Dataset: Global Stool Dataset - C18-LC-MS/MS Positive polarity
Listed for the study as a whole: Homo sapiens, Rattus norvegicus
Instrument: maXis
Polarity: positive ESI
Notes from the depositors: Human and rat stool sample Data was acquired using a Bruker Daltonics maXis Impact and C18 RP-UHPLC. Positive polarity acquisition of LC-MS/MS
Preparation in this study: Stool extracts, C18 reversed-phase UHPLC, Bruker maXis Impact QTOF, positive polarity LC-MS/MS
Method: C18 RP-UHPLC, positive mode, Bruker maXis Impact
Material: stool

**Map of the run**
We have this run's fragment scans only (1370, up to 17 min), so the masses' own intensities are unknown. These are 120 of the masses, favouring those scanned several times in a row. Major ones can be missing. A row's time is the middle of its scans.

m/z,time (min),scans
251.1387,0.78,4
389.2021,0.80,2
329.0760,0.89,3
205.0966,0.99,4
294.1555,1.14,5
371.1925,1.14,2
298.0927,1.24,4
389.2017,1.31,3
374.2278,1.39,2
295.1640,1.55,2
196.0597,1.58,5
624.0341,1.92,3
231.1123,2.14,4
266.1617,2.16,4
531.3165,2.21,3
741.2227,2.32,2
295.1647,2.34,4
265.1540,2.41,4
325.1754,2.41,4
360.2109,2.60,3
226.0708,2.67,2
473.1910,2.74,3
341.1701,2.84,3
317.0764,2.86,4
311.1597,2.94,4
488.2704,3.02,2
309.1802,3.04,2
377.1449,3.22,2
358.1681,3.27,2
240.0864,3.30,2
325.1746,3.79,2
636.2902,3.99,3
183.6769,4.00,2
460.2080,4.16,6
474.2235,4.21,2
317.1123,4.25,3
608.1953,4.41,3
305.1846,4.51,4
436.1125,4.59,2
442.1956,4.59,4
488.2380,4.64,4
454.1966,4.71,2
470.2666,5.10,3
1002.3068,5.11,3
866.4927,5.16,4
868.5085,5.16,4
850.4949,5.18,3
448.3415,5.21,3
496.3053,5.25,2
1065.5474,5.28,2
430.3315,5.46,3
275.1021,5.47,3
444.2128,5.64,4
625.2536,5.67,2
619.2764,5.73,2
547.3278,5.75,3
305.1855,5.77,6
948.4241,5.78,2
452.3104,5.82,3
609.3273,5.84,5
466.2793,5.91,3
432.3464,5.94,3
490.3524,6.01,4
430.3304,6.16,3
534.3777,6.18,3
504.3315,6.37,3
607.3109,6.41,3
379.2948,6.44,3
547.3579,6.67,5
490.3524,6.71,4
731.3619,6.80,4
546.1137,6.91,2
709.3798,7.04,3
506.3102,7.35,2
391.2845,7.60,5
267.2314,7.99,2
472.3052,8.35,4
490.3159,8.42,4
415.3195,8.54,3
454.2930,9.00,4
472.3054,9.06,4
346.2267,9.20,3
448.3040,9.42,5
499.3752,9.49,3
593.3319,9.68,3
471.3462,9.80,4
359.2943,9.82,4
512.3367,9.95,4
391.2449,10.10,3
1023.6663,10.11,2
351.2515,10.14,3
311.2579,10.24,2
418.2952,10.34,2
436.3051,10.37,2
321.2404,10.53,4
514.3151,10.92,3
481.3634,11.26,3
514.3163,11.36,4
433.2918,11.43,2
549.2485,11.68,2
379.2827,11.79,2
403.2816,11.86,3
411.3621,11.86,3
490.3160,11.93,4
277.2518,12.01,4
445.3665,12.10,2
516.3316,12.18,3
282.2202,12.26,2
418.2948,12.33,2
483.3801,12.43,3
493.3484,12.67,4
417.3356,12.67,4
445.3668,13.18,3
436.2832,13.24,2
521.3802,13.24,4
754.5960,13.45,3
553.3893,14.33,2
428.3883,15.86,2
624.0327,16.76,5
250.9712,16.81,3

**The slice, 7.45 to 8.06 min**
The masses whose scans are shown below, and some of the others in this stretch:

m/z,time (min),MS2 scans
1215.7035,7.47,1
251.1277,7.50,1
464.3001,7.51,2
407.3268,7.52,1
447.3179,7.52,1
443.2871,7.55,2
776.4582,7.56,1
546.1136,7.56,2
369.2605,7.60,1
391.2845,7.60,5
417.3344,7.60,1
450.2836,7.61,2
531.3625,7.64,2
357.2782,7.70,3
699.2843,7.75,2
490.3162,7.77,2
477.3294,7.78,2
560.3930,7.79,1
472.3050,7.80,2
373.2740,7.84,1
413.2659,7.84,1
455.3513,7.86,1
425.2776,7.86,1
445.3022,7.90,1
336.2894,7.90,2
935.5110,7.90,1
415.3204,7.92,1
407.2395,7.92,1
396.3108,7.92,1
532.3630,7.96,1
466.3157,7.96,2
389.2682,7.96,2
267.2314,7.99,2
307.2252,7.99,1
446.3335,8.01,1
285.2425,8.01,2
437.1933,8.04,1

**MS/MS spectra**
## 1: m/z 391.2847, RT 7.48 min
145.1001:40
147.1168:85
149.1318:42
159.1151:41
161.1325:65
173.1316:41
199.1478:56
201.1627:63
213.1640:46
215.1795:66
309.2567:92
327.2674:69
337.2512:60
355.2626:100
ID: 12-Ketolithocholic acid, C24H38O4, [M+H]+, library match (level 2). SMILES CC(CCC(=O)O)C1CCC2C3CCC4CC(O)CCC4(C)C3CC(=O)C12C.
Assigned peaks:
355.2626 C24H35O2+
337.2512 C24H33O+
327.2674 C23H35O+
309.2567 C23H33+
215.1795 C16H23+
213.1640 C16H21+
201.1627 C15H21+
199.1478 C15H19+
173.1316 C13H17+
161.1325 C12H17+
149.1318 C11H17+
147.1168 C11H15+
145.1001 C11H13+

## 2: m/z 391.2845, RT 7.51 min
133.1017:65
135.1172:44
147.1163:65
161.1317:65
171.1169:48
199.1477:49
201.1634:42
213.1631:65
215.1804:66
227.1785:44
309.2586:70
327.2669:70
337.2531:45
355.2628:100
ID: Level 2: 12-Ketolithocholic acid | C24H38O4 | [M+H]+ | CC(CCC(=O)O)C1CCC2C3CCC4CC(O)CCC4(C)C3CC(=O)C12C.
Assigned peaks:
355.2628 C24H35O2+
337.2531 C24H33O+
327.2669 C23H35O+
227.1785 C17H23+
213.1631 C16H21+
201.1634 C15H21+
199.1477 C15H19+
171.1169 C13H15+
161.1317 C12H17+
147.1163 C11H15+
135.1172 C10H15+

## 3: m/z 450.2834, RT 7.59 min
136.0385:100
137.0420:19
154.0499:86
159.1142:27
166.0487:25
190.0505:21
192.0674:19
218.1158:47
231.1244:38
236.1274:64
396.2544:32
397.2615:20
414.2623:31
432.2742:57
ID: The ion is C25H40NO6+.
Assigned peaks:
432.2742 C25H38NO5+
414.2623 C25H36NO4+
397.2615 C25H35NO3+•
236.1274 C13H18NO3+
231.1244 C14H17NO2+•
218.1158 C13H16NO2+
166.0487 C8H8NO3+
154.0499 C7H8NO3+
136.0385 C7H6NO2+

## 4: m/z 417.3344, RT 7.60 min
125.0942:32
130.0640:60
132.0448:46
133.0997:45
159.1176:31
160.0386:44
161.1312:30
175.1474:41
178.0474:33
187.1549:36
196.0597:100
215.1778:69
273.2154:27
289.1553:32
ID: Best ion formula, uncertain: C27H45O3+. Much of the strong signal is not assigned to this ion.

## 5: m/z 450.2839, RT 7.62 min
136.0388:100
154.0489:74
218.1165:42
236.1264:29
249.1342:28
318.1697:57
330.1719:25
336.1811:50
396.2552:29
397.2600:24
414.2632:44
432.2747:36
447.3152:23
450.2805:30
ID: Likely formula C25H39NO6 ([M+H]+, ion C25H40NO6+).
Assigned peaks:
450.2805 precursor
432.2747 C25H38NO5+
414.2632 C25H36NO4+
397.2600 C25H35NO3+•
336.1811 C18H26NO5+
318.1697 C18H24NO4+
249.1342 C14H19NO3+•
236.1264 C13H18NO3+
218.1165 C13H16NO2+
154.0489 C7H8NO3+
136.0388 C7H6NO2+
Ranked candidates for C25H39NO6 [M+H]+:
O=C(O)CCCCCCCCCCCCCCCCC(=O)Nc1ccc(O)c(C(=O)O)c1 (in silico): 0.23
none of these: 0.77

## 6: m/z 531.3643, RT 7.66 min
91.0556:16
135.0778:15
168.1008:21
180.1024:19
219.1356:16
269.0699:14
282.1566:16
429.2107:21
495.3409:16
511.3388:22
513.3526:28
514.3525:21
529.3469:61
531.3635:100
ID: Best ion formula, uncertain: C30H52NaO6+.

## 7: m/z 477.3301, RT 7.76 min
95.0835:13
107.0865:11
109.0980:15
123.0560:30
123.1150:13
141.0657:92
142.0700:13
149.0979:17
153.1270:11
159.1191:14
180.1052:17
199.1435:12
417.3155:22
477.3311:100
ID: Best ion formula, uncertain: C27H45N2O5+. A better scan would help confirm this.

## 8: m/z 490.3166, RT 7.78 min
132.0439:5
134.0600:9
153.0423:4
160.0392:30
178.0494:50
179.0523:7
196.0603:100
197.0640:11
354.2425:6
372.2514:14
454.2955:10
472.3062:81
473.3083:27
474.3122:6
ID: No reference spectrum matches. Formula: undetermined. Mass differences fit H2O to 472.3062, 2 H2O to 454.2955.

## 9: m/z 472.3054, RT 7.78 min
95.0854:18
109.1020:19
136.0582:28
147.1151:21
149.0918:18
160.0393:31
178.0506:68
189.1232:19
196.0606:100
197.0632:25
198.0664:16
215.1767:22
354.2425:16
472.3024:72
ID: Best ion formula, uncertain: C28H42NO5+.

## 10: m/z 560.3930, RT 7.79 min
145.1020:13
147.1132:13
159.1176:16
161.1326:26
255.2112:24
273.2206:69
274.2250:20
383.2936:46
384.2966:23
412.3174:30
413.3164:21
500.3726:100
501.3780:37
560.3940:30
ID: Best ion formula, uncertain: C33H54NO6+.
Assigned peaks:
560.3940 precursor
500.3726 C31H50NO4+
383.2936 C26H39O2+
273.2206 C19H29O+
255.2112 C19H27+
161.1326 C12H17+

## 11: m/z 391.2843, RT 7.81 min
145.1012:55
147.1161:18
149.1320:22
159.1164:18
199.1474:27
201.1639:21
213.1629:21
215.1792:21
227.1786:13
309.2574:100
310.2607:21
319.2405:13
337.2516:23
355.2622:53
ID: Level 2: 12-Ketolithocholic acid | C24H38O4 | [M+H]+ | CC(CCC(=O)O)C1CCC2C3CCC4CC(O)CCC4(C)C3CC(=O)C12C.
Assigned peaks:
355.2622 C24H35O2+
337.2516 C24H33O+
319.2405 C24H31+
309.2574 C23H33+
227.1786 C17H23+
215.1792 C16H23+
213.1629 C16H21+
201.1639 C15H21+
199.1474 C15H19+
159.1164 C12H15+
149.1320 C11H17+
147.1161 C11H15+
145.1012 C11H13+

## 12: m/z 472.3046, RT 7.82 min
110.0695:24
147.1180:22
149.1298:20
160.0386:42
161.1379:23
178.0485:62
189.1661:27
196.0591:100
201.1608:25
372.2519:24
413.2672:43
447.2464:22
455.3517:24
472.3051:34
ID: Best ion formula, uncertain: C28H42NO5+.

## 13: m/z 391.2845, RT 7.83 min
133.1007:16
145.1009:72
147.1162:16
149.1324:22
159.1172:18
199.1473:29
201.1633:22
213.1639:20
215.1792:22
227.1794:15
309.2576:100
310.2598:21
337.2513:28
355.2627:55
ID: [M+H]+, C24H38O4, CC(CCC(=O)O)C1CCC2C3CCC4CC(O)CCC4(C)C3CC(=O)C12C, 12-Ketolithocholic acid [level 2].
Assigned peaks:
355.2627 C24H35O2+
337.2513 C24H33O+
309.2576 C23H33+
227.1794 C17H23+
215.1792 C16H23+
213.1639 C16H21+
201.1633 C15H21+
199.1473 C15H19+
159.1172 C12H15+
149.1324 C11H17+
147.1162 C11H15+
145.1009 C11H13+
133.1007 C10H13+

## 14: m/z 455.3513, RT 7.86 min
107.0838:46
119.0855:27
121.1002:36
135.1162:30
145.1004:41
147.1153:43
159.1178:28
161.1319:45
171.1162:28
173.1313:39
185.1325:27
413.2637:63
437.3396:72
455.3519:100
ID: The ion is C30H47O3+.
Assigned peaks:
455.3519 precursor
437.3396 C30H45O2+
185.1325 C14H17+
173.1313 C13H17+
171.1162 C13H15+
161.1319 C12H17+
147.1153 C11H15+
145.1004 C11H13+
135.1162 C10H15+
121.1002 C9H13+
119.0855 C9H11+

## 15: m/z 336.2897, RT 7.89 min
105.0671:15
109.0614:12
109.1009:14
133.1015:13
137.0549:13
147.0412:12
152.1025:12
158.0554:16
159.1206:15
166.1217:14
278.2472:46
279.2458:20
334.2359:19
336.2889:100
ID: The ion is C21H38NO2+. Much of the strong signal is not assigned to this ion.

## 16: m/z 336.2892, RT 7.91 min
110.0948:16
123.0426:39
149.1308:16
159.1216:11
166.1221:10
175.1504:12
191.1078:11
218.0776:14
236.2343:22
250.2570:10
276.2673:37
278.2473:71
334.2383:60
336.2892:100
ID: The ion is C21H38NO2+.

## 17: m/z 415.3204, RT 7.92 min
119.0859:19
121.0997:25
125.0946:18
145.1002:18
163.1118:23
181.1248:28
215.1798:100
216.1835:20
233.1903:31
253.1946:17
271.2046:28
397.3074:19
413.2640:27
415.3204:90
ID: The ion is C27H43O3+.
Assigned peaks:
415.3204 precursor
397.3074 C27H41O2+
271.2046 C19H27O+
253.1946 C19H25+
233.1903 C16H25O+
215.1798 C16H23+
163.1118 C11H15O+
145.1002 C11H13+
119.0859 C9H11+

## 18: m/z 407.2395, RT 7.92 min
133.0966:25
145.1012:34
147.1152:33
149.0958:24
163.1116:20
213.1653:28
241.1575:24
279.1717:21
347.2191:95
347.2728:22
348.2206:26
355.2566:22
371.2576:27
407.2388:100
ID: Best ion formula, uncertain: C21H36NaO6+.

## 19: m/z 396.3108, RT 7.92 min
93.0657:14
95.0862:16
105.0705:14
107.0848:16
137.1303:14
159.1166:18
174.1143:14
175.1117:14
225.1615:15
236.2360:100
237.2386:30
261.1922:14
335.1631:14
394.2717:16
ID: Best ion formula, uncertain: C23H42NO4+.

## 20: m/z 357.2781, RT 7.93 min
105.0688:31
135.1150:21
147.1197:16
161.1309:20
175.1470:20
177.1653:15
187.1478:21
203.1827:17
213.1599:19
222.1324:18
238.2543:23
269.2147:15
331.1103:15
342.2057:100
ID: Best ion formula, uncertain: C24H37O2+. Much of the strong signal is not assigned to this ion.

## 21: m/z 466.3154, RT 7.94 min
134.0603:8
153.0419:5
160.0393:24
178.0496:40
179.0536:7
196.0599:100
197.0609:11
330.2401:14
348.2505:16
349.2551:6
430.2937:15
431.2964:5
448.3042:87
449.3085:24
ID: The ion is C26H44NO6+.
Assigned peaks:
448.3042 C26H42NO5+
430.2937 C26H40NO4+
348.2505 C21H34NO3+
330.2401 C21H32NO2+
196.0599 C9H10NO4+
178.0496 C9H8NO3+
160.0393 C9H6NO2+
134.0603 C8H8NO+

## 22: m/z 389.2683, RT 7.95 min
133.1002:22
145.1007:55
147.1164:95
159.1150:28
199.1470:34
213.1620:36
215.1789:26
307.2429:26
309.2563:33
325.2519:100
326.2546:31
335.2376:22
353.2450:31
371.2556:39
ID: The ion is C24H37O4+.
Assigned peaks:
371.2556 C24H35O3+
353.2450 C24H33O2+
335.2376 C24H31O+
325.2519 C23H33O+
309.2563 C23H33+
215.1789 C16H23+
213.1620 C16H21+
199.1470 C15H19+
147.1164 C11H15+
145.1007 C11H13+
133.1002 C10H13+

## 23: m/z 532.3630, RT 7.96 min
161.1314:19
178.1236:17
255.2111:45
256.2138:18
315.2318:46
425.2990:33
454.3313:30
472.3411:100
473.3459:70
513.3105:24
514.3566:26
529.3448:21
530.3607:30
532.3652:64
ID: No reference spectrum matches. Formula: undetermined. Mass differences fit C2H4O2 to 472.3411. Low-mass fragments fit 161.1314 C12H17+.

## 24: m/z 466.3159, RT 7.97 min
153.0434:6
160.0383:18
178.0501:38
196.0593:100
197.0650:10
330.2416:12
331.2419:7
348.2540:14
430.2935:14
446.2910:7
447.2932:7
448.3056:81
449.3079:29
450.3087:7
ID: The ion is C26H44NO6+.
Assigned peaks:
448.3056 C26H42NO5+
430.2935 C26H40NO4+
348.2540 C21H34NO3+
331.2419 C25H31+
330.2416 C21H32NO2+
196.0593 C9H10NO4+
178.0501 C9H8NO3+
160.0383 C9H6NO2+

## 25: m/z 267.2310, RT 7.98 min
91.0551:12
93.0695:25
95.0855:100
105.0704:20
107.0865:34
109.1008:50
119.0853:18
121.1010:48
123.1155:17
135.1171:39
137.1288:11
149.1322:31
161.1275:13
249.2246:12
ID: The ion is C17H31O2+.
Assigned peaks:
149.1322 C11H17+
135.1171 C10H15+
123.1155 C9H15+
121.1010 C9H13+
119.0853 C9H11+
109.1008 C8H13+
105.0704 C8H9+
95.0855 C7H11+
93.0695 C7H9+

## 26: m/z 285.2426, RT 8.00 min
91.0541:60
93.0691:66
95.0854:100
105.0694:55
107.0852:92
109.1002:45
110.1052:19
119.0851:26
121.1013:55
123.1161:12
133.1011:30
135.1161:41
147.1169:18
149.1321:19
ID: The ion is C17H33O3+.
Assigned peaks:
149.1321 C11H17+
147.1169 C11H15+
135.1161 C10H15+
133.1011 C10H13+
123.1161 C9H15+
121.1013 C9H13+
119.0851 C9H11+
109.1002 C8H13+
107.0852 C8H11+
105.0694 C8H9+
95.0854 C7H11+
93.0691 C7H9+
91.0541 C7H7+

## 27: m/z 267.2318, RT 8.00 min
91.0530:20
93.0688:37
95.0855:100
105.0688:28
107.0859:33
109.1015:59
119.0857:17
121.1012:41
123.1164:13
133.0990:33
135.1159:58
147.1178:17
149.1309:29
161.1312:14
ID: The ion is C17H31O2+.
Assigned peaks:
135.1159 C10H15+
123.1164 C9H15+
121.1012 C9H13+
119.0857 C9H11+
109.1015 C8H13+
107.0859 C8H11+
105.0688 C8H9+
95.0855 C7H11+
93.0688 C7H9+
91.0530 C7H7+

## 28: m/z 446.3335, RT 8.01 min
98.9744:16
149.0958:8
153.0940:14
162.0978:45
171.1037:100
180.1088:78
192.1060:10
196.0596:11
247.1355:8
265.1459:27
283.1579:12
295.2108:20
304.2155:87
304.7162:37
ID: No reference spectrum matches. Formula: undetermined. Low-mass fragments fit 149.0958 C10H13O+.

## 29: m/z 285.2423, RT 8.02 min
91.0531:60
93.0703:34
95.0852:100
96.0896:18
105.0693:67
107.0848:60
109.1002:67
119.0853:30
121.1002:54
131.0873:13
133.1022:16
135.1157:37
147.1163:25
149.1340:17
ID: The ion is C17H33O3+.
Assigned peaks:
147.1163 C11H15+
135.1157 C10H15+
121.1002 C9H13+
119.0853 C9H11+
109.1002 C8H13+
107.0848 C8H11+
105.0693 C8H9+
95.0852 C7H11+
93.0703 C7H9+
91.0531 C7H7+

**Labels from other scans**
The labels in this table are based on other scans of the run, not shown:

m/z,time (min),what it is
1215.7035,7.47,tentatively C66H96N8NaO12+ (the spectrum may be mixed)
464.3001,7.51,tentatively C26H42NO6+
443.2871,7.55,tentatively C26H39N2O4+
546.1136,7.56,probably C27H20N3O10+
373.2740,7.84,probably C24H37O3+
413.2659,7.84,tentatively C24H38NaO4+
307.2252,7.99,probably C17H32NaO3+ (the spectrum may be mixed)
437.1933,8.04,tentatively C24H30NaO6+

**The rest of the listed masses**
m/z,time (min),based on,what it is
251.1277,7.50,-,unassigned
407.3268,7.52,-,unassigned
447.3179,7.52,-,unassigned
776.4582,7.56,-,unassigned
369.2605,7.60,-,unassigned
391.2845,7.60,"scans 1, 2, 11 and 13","putatively 12-Ketolithocholic acid, C24H38O4 [M+H]+"
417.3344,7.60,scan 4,tentatively C27H45O3+ (the spectrum may be mixed)
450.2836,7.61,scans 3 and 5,probably C25H39NO6 [M+H]+
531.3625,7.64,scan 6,tentatively C30H52NaO6+
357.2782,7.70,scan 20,tentatively C24H37O2+ (the spectrum may be mixed)
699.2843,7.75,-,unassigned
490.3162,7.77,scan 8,unassigned
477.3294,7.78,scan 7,tentatively C27H45N2O5+
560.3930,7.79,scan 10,tentatively C33H54NO6+
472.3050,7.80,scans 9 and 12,tentatively C28H42NO5+
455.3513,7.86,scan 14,C30H47O3+
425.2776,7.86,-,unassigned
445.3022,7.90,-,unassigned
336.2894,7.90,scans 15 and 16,probably C21H38NO2+ (the spectrum may be mixed)
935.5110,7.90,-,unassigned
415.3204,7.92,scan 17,C27H43O3+
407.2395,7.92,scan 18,tentatively C21H36NaO6+
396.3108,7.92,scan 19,tentatively C23H42NO4+
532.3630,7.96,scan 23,unassigned
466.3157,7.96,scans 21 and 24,C26H44NO6+
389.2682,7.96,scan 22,C24H37O4+
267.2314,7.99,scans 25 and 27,C17H31O2+
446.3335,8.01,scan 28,unassigned
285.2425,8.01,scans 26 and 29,C17H33O3+